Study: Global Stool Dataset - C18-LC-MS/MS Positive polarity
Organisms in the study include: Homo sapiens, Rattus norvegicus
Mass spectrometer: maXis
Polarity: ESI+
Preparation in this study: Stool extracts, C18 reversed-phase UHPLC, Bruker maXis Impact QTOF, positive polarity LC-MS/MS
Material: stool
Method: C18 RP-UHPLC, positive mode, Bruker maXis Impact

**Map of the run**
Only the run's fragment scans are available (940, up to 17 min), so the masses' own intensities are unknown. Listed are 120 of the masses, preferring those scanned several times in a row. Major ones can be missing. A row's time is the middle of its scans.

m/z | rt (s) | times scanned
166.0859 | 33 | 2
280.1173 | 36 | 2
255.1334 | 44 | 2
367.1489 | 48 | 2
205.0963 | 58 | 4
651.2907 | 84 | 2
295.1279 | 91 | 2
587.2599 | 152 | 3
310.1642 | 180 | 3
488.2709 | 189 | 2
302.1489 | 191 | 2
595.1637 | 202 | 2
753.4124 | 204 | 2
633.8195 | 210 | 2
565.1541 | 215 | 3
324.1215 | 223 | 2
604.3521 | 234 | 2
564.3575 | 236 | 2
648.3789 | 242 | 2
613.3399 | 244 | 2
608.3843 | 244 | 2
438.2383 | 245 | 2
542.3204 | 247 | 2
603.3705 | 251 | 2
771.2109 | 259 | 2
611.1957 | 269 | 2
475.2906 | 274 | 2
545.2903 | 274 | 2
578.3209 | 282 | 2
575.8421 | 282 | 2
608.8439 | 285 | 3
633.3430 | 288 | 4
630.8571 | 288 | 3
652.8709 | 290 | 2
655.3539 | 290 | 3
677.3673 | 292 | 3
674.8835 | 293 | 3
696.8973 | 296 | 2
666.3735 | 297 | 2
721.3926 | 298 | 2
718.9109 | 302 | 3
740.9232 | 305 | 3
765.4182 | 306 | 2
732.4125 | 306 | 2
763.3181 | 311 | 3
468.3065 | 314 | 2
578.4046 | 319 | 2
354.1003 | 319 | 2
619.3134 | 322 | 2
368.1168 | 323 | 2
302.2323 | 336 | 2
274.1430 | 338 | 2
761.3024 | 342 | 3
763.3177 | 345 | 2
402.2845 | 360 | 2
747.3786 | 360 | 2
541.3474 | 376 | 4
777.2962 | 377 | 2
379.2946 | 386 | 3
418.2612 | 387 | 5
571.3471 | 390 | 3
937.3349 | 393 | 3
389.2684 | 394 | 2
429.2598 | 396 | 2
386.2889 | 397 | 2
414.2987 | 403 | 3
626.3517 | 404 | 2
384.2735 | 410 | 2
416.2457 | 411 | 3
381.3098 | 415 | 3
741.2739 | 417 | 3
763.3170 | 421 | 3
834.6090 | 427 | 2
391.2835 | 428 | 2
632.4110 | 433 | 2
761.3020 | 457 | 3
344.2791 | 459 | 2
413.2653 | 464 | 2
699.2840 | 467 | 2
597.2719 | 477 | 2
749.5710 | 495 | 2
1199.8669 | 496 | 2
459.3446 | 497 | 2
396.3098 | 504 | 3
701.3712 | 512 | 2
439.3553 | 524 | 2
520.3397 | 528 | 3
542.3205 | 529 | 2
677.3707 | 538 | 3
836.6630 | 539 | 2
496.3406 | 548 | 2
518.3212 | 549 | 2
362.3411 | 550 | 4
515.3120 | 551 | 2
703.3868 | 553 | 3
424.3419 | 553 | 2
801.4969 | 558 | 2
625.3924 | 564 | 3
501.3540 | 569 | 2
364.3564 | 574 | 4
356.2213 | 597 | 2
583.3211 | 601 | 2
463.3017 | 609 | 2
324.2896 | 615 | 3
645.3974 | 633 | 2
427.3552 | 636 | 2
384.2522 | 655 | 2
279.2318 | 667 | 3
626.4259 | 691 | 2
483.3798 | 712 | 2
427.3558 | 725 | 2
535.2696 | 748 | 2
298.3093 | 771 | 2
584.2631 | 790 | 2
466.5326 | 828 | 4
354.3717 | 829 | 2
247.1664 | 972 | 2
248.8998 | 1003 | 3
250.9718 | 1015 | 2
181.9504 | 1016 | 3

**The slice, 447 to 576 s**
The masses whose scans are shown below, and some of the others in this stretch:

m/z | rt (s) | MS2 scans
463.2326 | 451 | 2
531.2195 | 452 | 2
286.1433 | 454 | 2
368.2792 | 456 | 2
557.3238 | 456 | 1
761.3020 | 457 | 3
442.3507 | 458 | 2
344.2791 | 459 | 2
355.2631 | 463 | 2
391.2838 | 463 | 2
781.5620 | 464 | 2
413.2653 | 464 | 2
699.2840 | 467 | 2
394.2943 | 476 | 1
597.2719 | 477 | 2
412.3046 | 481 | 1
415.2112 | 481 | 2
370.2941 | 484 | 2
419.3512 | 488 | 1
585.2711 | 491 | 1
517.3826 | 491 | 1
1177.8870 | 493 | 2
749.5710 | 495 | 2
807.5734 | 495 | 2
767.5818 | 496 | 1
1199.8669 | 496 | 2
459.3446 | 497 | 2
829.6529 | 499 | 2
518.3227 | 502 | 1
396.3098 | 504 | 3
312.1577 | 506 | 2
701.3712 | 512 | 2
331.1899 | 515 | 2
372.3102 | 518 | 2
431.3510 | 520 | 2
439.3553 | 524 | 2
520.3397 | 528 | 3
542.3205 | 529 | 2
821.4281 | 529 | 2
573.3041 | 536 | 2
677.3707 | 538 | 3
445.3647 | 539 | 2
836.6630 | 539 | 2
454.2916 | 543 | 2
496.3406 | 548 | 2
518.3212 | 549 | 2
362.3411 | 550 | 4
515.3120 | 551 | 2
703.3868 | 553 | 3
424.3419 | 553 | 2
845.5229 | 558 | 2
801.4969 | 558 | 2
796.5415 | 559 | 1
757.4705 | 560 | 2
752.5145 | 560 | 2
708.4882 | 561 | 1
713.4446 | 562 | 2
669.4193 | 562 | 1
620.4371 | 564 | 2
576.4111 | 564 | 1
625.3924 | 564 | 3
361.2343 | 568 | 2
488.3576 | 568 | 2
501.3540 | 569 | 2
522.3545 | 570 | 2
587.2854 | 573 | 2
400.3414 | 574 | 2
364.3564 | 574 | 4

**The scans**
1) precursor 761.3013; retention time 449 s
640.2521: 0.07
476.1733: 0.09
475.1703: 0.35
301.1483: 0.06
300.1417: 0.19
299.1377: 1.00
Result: [M+H]+ of C39H44N4O12; a weak lead is Bilirubin glucuronide, C=CC1=C(C)C(=Cc2[nH]c(Cc3[nH]c(C=C4NC(=O)C(C)=C4C=C)c(C)c3CCC(=O)O)c(CCC(=O)OC3OC(C(=O)O)C(O)C(O)C3O)c2C)NC1=O or something close to it.
Assigned peaks:
299.1377 C17H19N2O3+
475.1703 C23H27N2O9+
640.2521 C37H38NO9+
Chance of each structure for C39H44N4O12 [M+H]+:
Bilirubin glucuronide, C=CC1=C(C)C(=Cc2[nH]c(Cc3[nH]c(C=C4NC(=O)C(C)=C4C=C)c(C)c3CCC(=O)O)c(CCC(=O)OC3OC(C(=O)O)C(O)C(O)C3O)c2C)NC1=O 0.23
mono(glucosyluronic acid)bilirubin, C=CC1=C(C)C(=Cc2[nH]c(Cc3[nH]c(C=C4NC(=O)C(C)=C4C=C)c(C)c3CCC(=O)OC3OC(C(=O)O)C(O)C(O)C3O)c(CCC(=O)O)c2C)NC1=O 0.21
C=CC1=C(C)C(=Cc2[nH]c(Cc3[nH]c(C=C4NC(=O)C(C)=C4C=C)c(C)c3CCC(=O)O)c(CCC(=O)OC3C(O)C(O)OC(C(=O)O)C3O)c2C)NC1=O 0.03
C=CC1=C(C)C(=Cc2[nH]c(Cc3[nH]c(C=C4NC(=O)C(C)=C4C=C)c(C)c3CCC(=O)O)c(CCC(=O)OC3C(O)OC(C(=O)O)C(O)C3O)c2C)NC1=O 0.03
not listed 0.50

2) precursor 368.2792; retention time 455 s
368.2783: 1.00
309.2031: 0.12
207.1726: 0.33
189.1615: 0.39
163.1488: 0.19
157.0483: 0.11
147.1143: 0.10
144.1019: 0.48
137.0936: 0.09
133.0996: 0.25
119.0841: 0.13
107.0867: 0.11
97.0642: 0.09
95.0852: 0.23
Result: Composition C21H38NO4+; not identified further.

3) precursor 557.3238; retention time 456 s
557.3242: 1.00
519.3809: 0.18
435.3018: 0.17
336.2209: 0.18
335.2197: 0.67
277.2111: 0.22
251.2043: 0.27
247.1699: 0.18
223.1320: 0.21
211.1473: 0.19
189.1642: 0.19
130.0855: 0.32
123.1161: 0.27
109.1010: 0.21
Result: Fragments with one fitting formula: 123.1161 C9H15+, 109.1010 C8H13+. No formula scored well. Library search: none.

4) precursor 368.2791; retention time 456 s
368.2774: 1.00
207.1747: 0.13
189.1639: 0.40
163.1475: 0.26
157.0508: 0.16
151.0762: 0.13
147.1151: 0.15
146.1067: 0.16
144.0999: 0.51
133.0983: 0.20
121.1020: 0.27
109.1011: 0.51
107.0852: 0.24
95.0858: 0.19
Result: Ion formula probably C21H38NO4+.

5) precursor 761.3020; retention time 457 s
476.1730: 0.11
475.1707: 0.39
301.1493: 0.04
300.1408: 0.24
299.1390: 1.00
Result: [M+H]+ of C39H44N4O12; a weak lead is Bilirubin glucuronide, C=CC1=C(C)C(=Cc2[nH]c(Cc3[nH]c(C=C4NC(=O)C(C)=C4C=C)c(C)c3CCC(=O)O)c(CCC(=O)OC3OC(C(=O)O)C(O)C(O)C3O)c2C)NC1=O or something close to it.
Assigned peaks:
299.1390 C17H19N2O3+
Chance of each structure for C39H44N4O12 [M+H]+:
Bilirubin glucuronide, C=CC1=C(C)C(=Cc2[nH]c(Cc3[nH]c(C=C4NC(=O)C(C)=C4C=C)c(C)c3CCC(=O)O)c(CCC(=O)OC3OC(C(=O)O)C(O)C(O)C3O)c2C)NC1=O 0.23
mono(glucosyluronic acid)bilirubin, C=CC1=C(C)C(=Cc2[nH]c(Cc3[nH]c(C=C4NC(=O)C(C)=C4C=C)c(C)c3CCC(=O)OC3OC(C(=O)O)C(O)C(O)C3O)c(CCC(=O)O)c2C)NC1=O 0.21
C=CC1=C(C)C(=Cc2[nH]c(Cc3[nH]c(C=C4NC(=O)C(C)=C4C=C)c(C)c3CCC(=O)O)c(CCC(=O)OC3C(O)C(O)OC(C(=O)O)C3O)c2C)NC1=O 0.03
C=CC1=C(C)C(=Cc2[nH]c(Cc3[nH]c(C=C4NC(=O)C(C)=C4C=C)c(C)c3CCC(=O)O)c(CCC(=O)OC3C(O)OC(C(=O)O)C(O)C3O)c2C)NC1=O 0.03
not listed 0.50

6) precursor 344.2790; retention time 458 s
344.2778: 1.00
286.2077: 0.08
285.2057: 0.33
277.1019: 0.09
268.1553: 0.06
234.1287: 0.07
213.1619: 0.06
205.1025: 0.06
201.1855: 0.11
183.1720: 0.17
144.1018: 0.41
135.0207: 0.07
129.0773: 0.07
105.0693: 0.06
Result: Composition C19H38NO4+; not identified further.

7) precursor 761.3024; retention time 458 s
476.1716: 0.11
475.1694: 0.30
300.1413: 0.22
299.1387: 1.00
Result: [M+H]+ of C39H44N4O12; a weak lead is Bilirubin glucuronide, C=CC1=C(C)C(=Cc2[nH]c(Cc3[nH]c(C=C4NC(=O)C(C)=C4C=C)c(C)c3CCC(=O)O)c(CCC(=O)OC3OC(C(=O)O)C(O)C(O)C3O)c2C)NC1=O or something close to it.
Assigned peaks:
299.1387 C17H19N2O3+
475.1694 C23H27N2O9+
Chance of each structure for C39H44N4O12 [M+H]+:
Bilirubin glucuronide, C=CC1=C(C)C(=Cc2[nH]c(Cc3[nH]c(C=C4NC(=O)C(C)=C4C=C)c(C)c3CCC(=O)O)c(CCC(=O)OC3OC(C(=O)O)C(O)C(O)C3O)c2C)NC1=O 0.23
mono(glucosyluronic acid)bilirubin, C=CC1=C(C)C(=Cc2[nH]c(Cc3[nH]c(C=C4NC(=O)C(C)=C4C=C)c(C)c3CCC(=O)OC3OC(C(=O)O)C(O)C(O)C3O)c(CCC(=O)O)c2C)NC1=O 0.21
C=CC1=C(C)C(=Cc2[nH]c(Cc3[nH]c(C=C4NC(=O)C(C)=C4C=C)c(C)c3CCC(=O)O)c(CCC(=O)OC3C(O)C(O)OC(C(=O)O)C3O)c2C)NC1=O 0.03
C=CC1=C(C)C(=Cc2[nH]c(Cc3[nH]c(C=C4NC(=O)C(C)=C4C=C)c(C)c3CCC(=O)O)c(CCC(=O)OC3C(O)OC(C(=O)O)C(O)C3O)c2C)NC1=O 0.03
not listed 0.50

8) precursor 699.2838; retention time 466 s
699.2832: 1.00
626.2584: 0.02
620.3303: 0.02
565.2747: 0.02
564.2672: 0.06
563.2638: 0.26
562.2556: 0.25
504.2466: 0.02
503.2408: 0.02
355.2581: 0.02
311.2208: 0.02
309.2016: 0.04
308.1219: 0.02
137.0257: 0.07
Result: Ranked ion formulas (unconfirmed): C27H48N4O15P+, score 0.10. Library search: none.

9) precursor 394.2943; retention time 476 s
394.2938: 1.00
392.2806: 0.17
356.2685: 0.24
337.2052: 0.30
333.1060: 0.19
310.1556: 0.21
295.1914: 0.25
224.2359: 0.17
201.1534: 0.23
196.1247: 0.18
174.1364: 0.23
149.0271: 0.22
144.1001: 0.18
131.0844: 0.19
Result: Ion formula probably C23H40NO4+. Some main peaks are unassigned, so the spectrum may be mixed.

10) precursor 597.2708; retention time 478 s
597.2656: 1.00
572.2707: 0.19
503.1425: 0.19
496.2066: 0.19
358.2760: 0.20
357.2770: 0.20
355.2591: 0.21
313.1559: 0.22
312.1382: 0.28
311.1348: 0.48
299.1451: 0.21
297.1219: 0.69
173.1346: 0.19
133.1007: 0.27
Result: C34H37N4O6+; most likely C34H36N4O6 as [M+H]+. No structure assigned. Likely class: Tetrapyrroles and derivatives. This scan alone may not settle the call.
Assigned peaks:
133.1007 C10H13+
297.1219 C17H17N2O3+
299.1451 C13H21N3O5+•
312.1382 C22H18NO+
496.2066 C29H28N4O4+•
597.2656 C34H37N4O6+ precursor

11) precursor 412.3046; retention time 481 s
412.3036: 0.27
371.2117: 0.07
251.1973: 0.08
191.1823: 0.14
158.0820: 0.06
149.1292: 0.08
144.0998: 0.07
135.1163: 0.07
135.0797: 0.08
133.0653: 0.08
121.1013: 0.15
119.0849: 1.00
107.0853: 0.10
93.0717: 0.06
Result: Ion formula probably C23H42NO5+.
Assigned peaks:
107.0853 C8H11+
119.0849 C9H11+
121.1013 C9H13+
135.0797 C9H11O+
135.1163 C10H15+
412.3036 C23H42NO5+ precursor

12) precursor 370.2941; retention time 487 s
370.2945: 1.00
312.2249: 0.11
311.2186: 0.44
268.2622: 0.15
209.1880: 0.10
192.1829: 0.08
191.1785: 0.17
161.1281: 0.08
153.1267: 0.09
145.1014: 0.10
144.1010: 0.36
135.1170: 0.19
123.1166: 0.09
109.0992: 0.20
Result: Composition C21H40NO4+; not identified further.

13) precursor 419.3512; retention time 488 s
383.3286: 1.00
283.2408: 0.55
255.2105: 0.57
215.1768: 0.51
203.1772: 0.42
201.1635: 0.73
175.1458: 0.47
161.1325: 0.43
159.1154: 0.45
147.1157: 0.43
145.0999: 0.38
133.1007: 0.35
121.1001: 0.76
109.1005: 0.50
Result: Composition C27H47O3+; not identified further.

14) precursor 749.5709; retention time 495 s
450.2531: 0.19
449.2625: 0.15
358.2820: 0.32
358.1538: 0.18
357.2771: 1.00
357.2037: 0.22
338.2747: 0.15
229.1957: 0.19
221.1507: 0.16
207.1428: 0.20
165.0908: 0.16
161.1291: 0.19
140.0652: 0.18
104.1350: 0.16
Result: Ion formula probably C48H77O6+. This scan alone may not settle the call. Some main peaks are unassigned, so the spectrum may be mixed.

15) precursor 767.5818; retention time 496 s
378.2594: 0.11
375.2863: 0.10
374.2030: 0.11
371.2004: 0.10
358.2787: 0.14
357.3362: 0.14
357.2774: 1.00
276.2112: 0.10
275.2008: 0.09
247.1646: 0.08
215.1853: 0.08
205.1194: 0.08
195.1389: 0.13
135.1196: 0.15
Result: C48H79O7+; most likely C48H78O7 as [M+H]+. No structure assigned.
Assigned peaks:
357.2774 C24H37O2+
357.3362 C22H45O3+
371.2004 C26H27O2+
374.2030 C29H26+•
375.2863 C24H39O3+
Chance of each structure for C48H78O7 [M+H]+:
CC(CCC(=O)OC1CCC2(C)C(C1)CC(O)C1C2CCC2(C)C(C(C)CCC(=O)O)CCC12)C1CCC2C3C(O)CC4CC(O)CCC4(C)C3CCC12C 0.14
not listed 0.86

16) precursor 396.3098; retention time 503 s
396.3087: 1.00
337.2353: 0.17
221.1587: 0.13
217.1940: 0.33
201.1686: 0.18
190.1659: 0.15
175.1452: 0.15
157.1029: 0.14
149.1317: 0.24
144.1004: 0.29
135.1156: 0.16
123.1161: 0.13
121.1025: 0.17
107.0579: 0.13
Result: Ion formula probably C23H42NO4+.

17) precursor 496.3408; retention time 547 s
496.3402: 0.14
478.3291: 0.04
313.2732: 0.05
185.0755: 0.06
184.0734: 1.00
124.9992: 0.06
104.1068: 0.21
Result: Fragments are those of a lysophosphatidylcholine. Mass fits LPC 16:0, C24H50NO7P, as [M+H]+.
Assigned peaks:
104.1068 C5H14NO+
124.9992 C2H6O4P+
184.0734 C5H15NO4P+
313.2732 C19H37O3+
496.3402 C24H51NO7P+ precursor

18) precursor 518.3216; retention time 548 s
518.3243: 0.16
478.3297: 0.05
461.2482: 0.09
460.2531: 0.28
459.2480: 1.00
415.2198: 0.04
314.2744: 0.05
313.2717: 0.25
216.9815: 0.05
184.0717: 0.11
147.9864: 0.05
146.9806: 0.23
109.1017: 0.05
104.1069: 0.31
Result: Elutes with scan 17, and together they fit one molecule, C24H50NO7P, as [M+H]+ there and [M+Na]+ here. Lipid LPC 16:0 (C24H50NO7P, [M+Na]+); chains and positions are not fixed.
Assigned peaks:
104.1069 C5H14NO+
146.9806 C2H5NaO4P+
313.2717 C19H37O3+
415.2198 C19H37NaO6P+
459.2480 C21H41NaO7P+ (C3H9N lost)
518.3243 C24H50NNaO7P+ precursor

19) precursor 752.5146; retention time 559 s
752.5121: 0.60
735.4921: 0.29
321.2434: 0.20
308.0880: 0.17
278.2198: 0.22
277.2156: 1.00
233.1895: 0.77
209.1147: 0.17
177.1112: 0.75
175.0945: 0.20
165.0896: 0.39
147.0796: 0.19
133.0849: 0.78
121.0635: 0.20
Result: C38H74NO13+; most likely C38H70O13 as [M+NH4]+. No structure assigned.
Assigned peaks:
121.0635 C8H9O+
133.0849 C6H13O3+
147.0796 C10H11O+
165.0896 C10H13O2+
177.1112 C8H17O4+
233.1895 C16H25O+
277.2156 C18H29O2+
308.0880 C15H16O7+•
321.2434 C23H31N+•
752.5121 C38H74NO13+ precursor
Chance of each structure for C38H70O13 [M+NH4]+:
CC(C)(C)CC(C)(C)c1ccc(OCCOCCOCCOCCOCCOCCOCCOCCOCCOCCOCCOCCO)cc1 0.48
CCCCCCCCc1ccc(OCCOCCOCCOCCOCCOCCOCCOCCOCCOCCOCCOCCO)cc1 0.12
not listed 0.40

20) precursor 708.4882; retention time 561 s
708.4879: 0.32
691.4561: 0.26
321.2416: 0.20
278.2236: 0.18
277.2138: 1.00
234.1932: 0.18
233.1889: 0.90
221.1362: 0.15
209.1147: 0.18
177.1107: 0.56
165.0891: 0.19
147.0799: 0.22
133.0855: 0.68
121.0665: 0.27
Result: C36H70NO12+; most likely C36H66O12 as [M+NH4]+. No structure assigned.
Assigned peaks:
133.0855 C6H13O3+
147.0799 C10H11O+
177.1107 C8H17O4+
221.1362 C10H21O5+
233.1889 C16H25O+
277.2138 C18H29O2+
278.2236 C18H30O2+•
321.2416 C20H33O3+
691.4561 C36H67O12+ (NH3 lost)
708.4879 C36H70NO12+ precursor
Chance of each structure for C36H66O12 [M+NH4]+:
Octoxynol-11, CC(C)(C)CC(C)(C)c1ccc(OCCOCCOCCOCCOCCOCCOCCOCCOCCOCCOCCO)cc1 0.44
CCCCCCCCc1ccc(OCCOCCOCCOCCOCCOCCOCCOCCOCCOCCOCCO)cc1 0.20
not listed 0.36

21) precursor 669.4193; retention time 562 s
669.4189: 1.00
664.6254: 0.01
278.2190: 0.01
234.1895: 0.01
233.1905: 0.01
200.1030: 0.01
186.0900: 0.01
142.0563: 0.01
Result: Composition C34H62NaO11+; not identified further. This ion alone may not settle the call.

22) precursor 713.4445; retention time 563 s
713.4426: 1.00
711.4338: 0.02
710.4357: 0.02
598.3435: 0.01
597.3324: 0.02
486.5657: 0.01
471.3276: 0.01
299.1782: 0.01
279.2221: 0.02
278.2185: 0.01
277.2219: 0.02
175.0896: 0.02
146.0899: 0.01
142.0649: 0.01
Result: Comes out with scan 20, and the two masses fit one molecule, C36H66O12, as [M+NH4]+ there and [M+Na]+ here. So this ion is probably C36H66NaO12+.

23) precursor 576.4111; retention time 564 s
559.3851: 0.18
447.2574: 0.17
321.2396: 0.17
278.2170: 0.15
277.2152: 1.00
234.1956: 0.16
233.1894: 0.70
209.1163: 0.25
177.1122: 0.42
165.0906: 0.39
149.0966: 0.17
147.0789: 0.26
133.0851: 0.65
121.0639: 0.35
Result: Tentatively Anapoe-X-114, CC(C)(C)CC(C)(C)c1ccc(OCCOCCOCCOCCOCCOCCOCCOCCO)cc1 (C30H54O9, [M+NH4]+).
Assigned peaks:
121.0639 C8H9O+
133.0851 C6H13O3+
147.0789 C10H11O+
165.0906 C10H13O2+
177.1122 C8H17O4+
209.1163 C12H17O3+
233.1894 C16H25O+
277.2152 C18H29O2+
447.2574 C22H39O9+
Chance of each structure for C30H54O9 [M+NH4]+:
Anapoe-X-114, CC(C)(C)CC(C)(C)c1ccc(OCCOCCOCCOCCOCCOCCOCCOCCO)cc1 0.58
not listed 0.42

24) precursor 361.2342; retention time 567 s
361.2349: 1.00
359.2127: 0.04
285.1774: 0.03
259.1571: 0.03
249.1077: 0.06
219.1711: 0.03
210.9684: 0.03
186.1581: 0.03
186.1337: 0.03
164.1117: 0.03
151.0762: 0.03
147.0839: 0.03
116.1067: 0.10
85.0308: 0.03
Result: Fragments with one fitting formula: 116.1067 C6H14NO+. No formula scored well. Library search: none.

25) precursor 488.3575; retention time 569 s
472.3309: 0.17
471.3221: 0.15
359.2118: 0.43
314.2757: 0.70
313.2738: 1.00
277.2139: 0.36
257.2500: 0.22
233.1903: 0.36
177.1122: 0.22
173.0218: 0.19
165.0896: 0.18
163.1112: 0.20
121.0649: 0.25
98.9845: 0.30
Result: Ion formula probably C26H50NO7+.

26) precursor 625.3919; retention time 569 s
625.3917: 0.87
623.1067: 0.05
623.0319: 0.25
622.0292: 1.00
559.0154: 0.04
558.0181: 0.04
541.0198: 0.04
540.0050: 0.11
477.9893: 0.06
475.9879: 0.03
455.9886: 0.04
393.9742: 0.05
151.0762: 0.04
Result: Composition C32H58NaO10+; not identified further. This ion alone may not settle the call. Some main peaks are unassigned, so the spectrum may be mixed.

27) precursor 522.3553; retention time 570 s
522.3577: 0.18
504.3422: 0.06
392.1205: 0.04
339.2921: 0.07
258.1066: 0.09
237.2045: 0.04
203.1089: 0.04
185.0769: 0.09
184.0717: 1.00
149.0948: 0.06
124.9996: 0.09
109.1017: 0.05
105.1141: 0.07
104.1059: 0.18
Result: lysophosphatidylcholine; LPC 18:1; C26H52NO7P; [M+H]+.
Assigned peaks:
104.1059 C5H14NO+
109.1017 C8H13+
124.9996 C2H6O4P+
149.0948 C10H13O+
184.0717 C5H15NO4P+
504.3422 C26H51NO6P+ (H2O lost)
522.3577 C26H53NO7P+ precursor

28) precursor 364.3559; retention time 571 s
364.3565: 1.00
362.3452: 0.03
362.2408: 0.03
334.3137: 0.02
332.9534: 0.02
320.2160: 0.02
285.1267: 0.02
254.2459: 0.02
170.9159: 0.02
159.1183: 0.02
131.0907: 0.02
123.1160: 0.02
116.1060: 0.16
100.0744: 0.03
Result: Fragments with one fitting formula: 123.1160 C9H15+. Ranked ion formulas (unconfirmed): C24H46NO+, score 0.22. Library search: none.

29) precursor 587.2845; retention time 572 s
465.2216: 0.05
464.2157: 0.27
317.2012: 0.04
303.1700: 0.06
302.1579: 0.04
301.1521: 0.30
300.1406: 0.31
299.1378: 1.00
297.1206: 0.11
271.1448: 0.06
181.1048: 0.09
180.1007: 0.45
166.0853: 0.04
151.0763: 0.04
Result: C33H39N4O6+; most likely C33H38N4O6 as [M+H]+. No structure assigned.
Assigned peaks:
180.1007 C10H14NO2+
297.1206 C17H17N2O3+
299.1378 C17H19N2O3+
301.1521 C17H21N2O3+
303.1700 C17H23N2O3+
317.2012 C22H25N2+
464.2157 C26H30N3O5+
Chance of each structure for C33H38N4O6 [M+H]+:
C=CC1=C(C)C(=Cc2[nH]c(Cc3[nH]c(CC4NC(=O)C(C)=C4C=C)c(C)c3CCC(=O)O)c(CCC(=O)O)c2C)NC1=O 0.44
not listed 0.56

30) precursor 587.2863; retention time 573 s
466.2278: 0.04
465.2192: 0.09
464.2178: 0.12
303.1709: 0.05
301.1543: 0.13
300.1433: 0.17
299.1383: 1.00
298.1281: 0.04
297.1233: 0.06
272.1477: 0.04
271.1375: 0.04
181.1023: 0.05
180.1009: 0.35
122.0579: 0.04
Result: C33H39N4O6+; most likely C33H38N4O6 as [M+H]+. No structure assigned.
Assigned peaks:
180.1009 C10H14NO2+
272.1477 C13H22NO5+
297.1233 C17H17N2O3+
299.1383 C17H19N2O3+
301.1543 C17H21N2O3+
Chance of each structure for C33H38N4O6 [M+H]+:
C=CC1=C(C)C(=Cc2[nH]c(Cc3[nH]c(CC4NC(=O)C(C)=C4C=C)c(C)c3CCC(=O)O)c(CCC(=O)O)c2C)NC1=O 0.44
not listed 0.56

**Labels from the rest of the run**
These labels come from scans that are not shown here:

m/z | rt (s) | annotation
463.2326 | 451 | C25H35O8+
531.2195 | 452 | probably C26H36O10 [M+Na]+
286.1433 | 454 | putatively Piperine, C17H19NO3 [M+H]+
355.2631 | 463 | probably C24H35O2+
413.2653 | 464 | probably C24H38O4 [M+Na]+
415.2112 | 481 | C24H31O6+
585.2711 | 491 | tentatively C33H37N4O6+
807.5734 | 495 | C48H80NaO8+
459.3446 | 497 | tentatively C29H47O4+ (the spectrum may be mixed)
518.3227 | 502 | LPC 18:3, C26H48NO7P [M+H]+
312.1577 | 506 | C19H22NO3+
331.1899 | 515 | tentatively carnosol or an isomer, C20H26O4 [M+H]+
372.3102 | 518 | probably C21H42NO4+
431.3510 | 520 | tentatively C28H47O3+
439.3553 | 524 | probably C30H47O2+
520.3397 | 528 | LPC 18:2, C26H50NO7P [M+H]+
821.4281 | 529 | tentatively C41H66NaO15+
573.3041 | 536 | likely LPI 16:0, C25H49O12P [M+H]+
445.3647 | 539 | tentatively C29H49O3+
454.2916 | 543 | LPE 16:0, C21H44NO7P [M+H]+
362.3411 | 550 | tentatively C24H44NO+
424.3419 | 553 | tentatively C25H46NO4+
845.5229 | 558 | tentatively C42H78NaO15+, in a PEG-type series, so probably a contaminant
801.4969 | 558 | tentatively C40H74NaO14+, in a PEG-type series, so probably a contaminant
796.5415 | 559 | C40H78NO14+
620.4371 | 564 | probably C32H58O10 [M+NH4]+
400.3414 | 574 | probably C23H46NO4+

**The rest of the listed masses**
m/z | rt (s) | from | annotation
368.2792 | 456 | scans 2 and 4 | probably C21H38NO4+
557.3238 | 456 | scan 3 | not assigned
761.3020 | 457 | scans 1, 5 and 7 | tentatively Bilirubin glucuronide or an isomer, C39H44N4O12 [M+H]+
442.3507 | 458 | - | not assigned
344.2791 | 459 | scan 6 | probably C19H38NO4+
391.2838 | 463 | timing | probably [M+H]+ of the molecule that gives 413.2653 (C24H38O4)
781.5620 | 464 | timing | probably [2M+H]+ of the molecule that gives 413.2653 (C24H38O4)
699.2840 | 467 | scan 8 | not assigned
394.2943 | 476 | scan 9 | tentatively C23H40NO4+ (the spectrum may be mixed)
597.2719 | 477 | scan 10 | probably C34H36N4O6 [M+H]+
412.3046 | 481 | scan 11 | tentatively C23H42NO5+
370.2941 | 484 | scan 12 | probably C21H40NO4+
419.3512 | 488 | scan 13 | probably C27H47O3+
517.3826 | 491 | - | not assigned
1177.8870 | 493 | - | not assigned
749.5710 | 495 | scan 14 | tentatively C48H77O6+ (the spectrum may be mixed)
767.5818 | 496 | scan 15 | probably C48H78O7 [M+H]+
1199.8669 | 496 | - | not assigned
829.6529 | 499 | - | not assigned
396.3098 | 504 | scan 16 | tentatively C23H42NO4+
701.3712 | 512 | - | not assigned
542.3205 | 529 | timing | probably [M+Na]+ of the molecule that gives 520.3397 (LPC 18:2)
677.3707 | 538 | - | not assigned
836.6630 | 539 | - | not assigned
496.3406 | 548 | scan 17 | LPC 16:0, C24H50NO7P [M+H]+
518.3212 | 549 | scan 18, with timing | probably [M+Na]+ of the molecule that gives 496.3406 (LPC 16:0)
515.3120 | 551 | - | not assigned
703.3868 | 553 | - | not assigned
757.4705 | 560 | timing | probably [M+Na]+ of the molecule that gives 752.5145 (C38H70O13)
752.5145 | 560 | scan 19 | probably C38H70O13 [M+NH4]+
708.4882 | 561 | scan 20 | probably C36H66O12 [M+NH4]+
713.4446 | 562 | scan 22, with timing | probably [M+Na]+ of the molecule that gives 708.4882 (C36H66O12)
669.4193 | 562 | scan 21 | probably C34H62NaO11+, in a PEG-type series, so probably a contaminant
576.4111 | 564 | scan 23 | tentatively Anapoe-X-114, C30H54O9 [M+NH4]+, usually a lab contaminant
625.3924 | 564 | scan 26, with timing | probably [M+Na]+ of the molecule that gives 620.4371 (C32H58O10)
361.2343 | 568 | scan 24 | not assigned
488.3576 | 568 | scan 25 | tentatively C26H50NO7+
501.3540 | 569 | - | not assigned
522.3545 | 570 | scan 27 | LPC 18:1, C26H52NO7P [M+H]+
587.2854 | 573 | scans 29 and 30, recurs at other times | probably C33H38N4O6 [M+H]+ (perhaps background, or a peak's tail)
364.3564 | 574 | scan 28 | not assigned

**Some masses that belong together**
- At 464 s, 3 masses probably come from one molecule, C24H38O4: 413.2653 [M+Na]+, 391.2838 [M+H]+ and 781.5620 [2M+H]+.
- At 528 s, 2 masses probably come from one molecule, LPC 18:2 (C26H50NO7P): 520.3397 [M+H]+ and 542.3205 [M+Na]+.
- At 548 s, 2 masses probably come from one molecule, LPC 16:0 (C24H50NO7P): 496.3406 [M+H]+ and 518.3212 [M+Na]+.
- At 560 s, 2 masses probably come from one molecule, C38H70O13: 752.5145 [M+NH4]+ and 757.4705 [M+Na]+.
- At 561 s, 2 masses probably come from one molecule, C36H66O12: 708.4882 [M+NH4]+ and 713.4446 [M+Na]+.
- At 564 s, 2 masses probably come from one molecule, C32H58O10: 620.4371 [M+NH4]+ and 625.3924 [M+Na]+.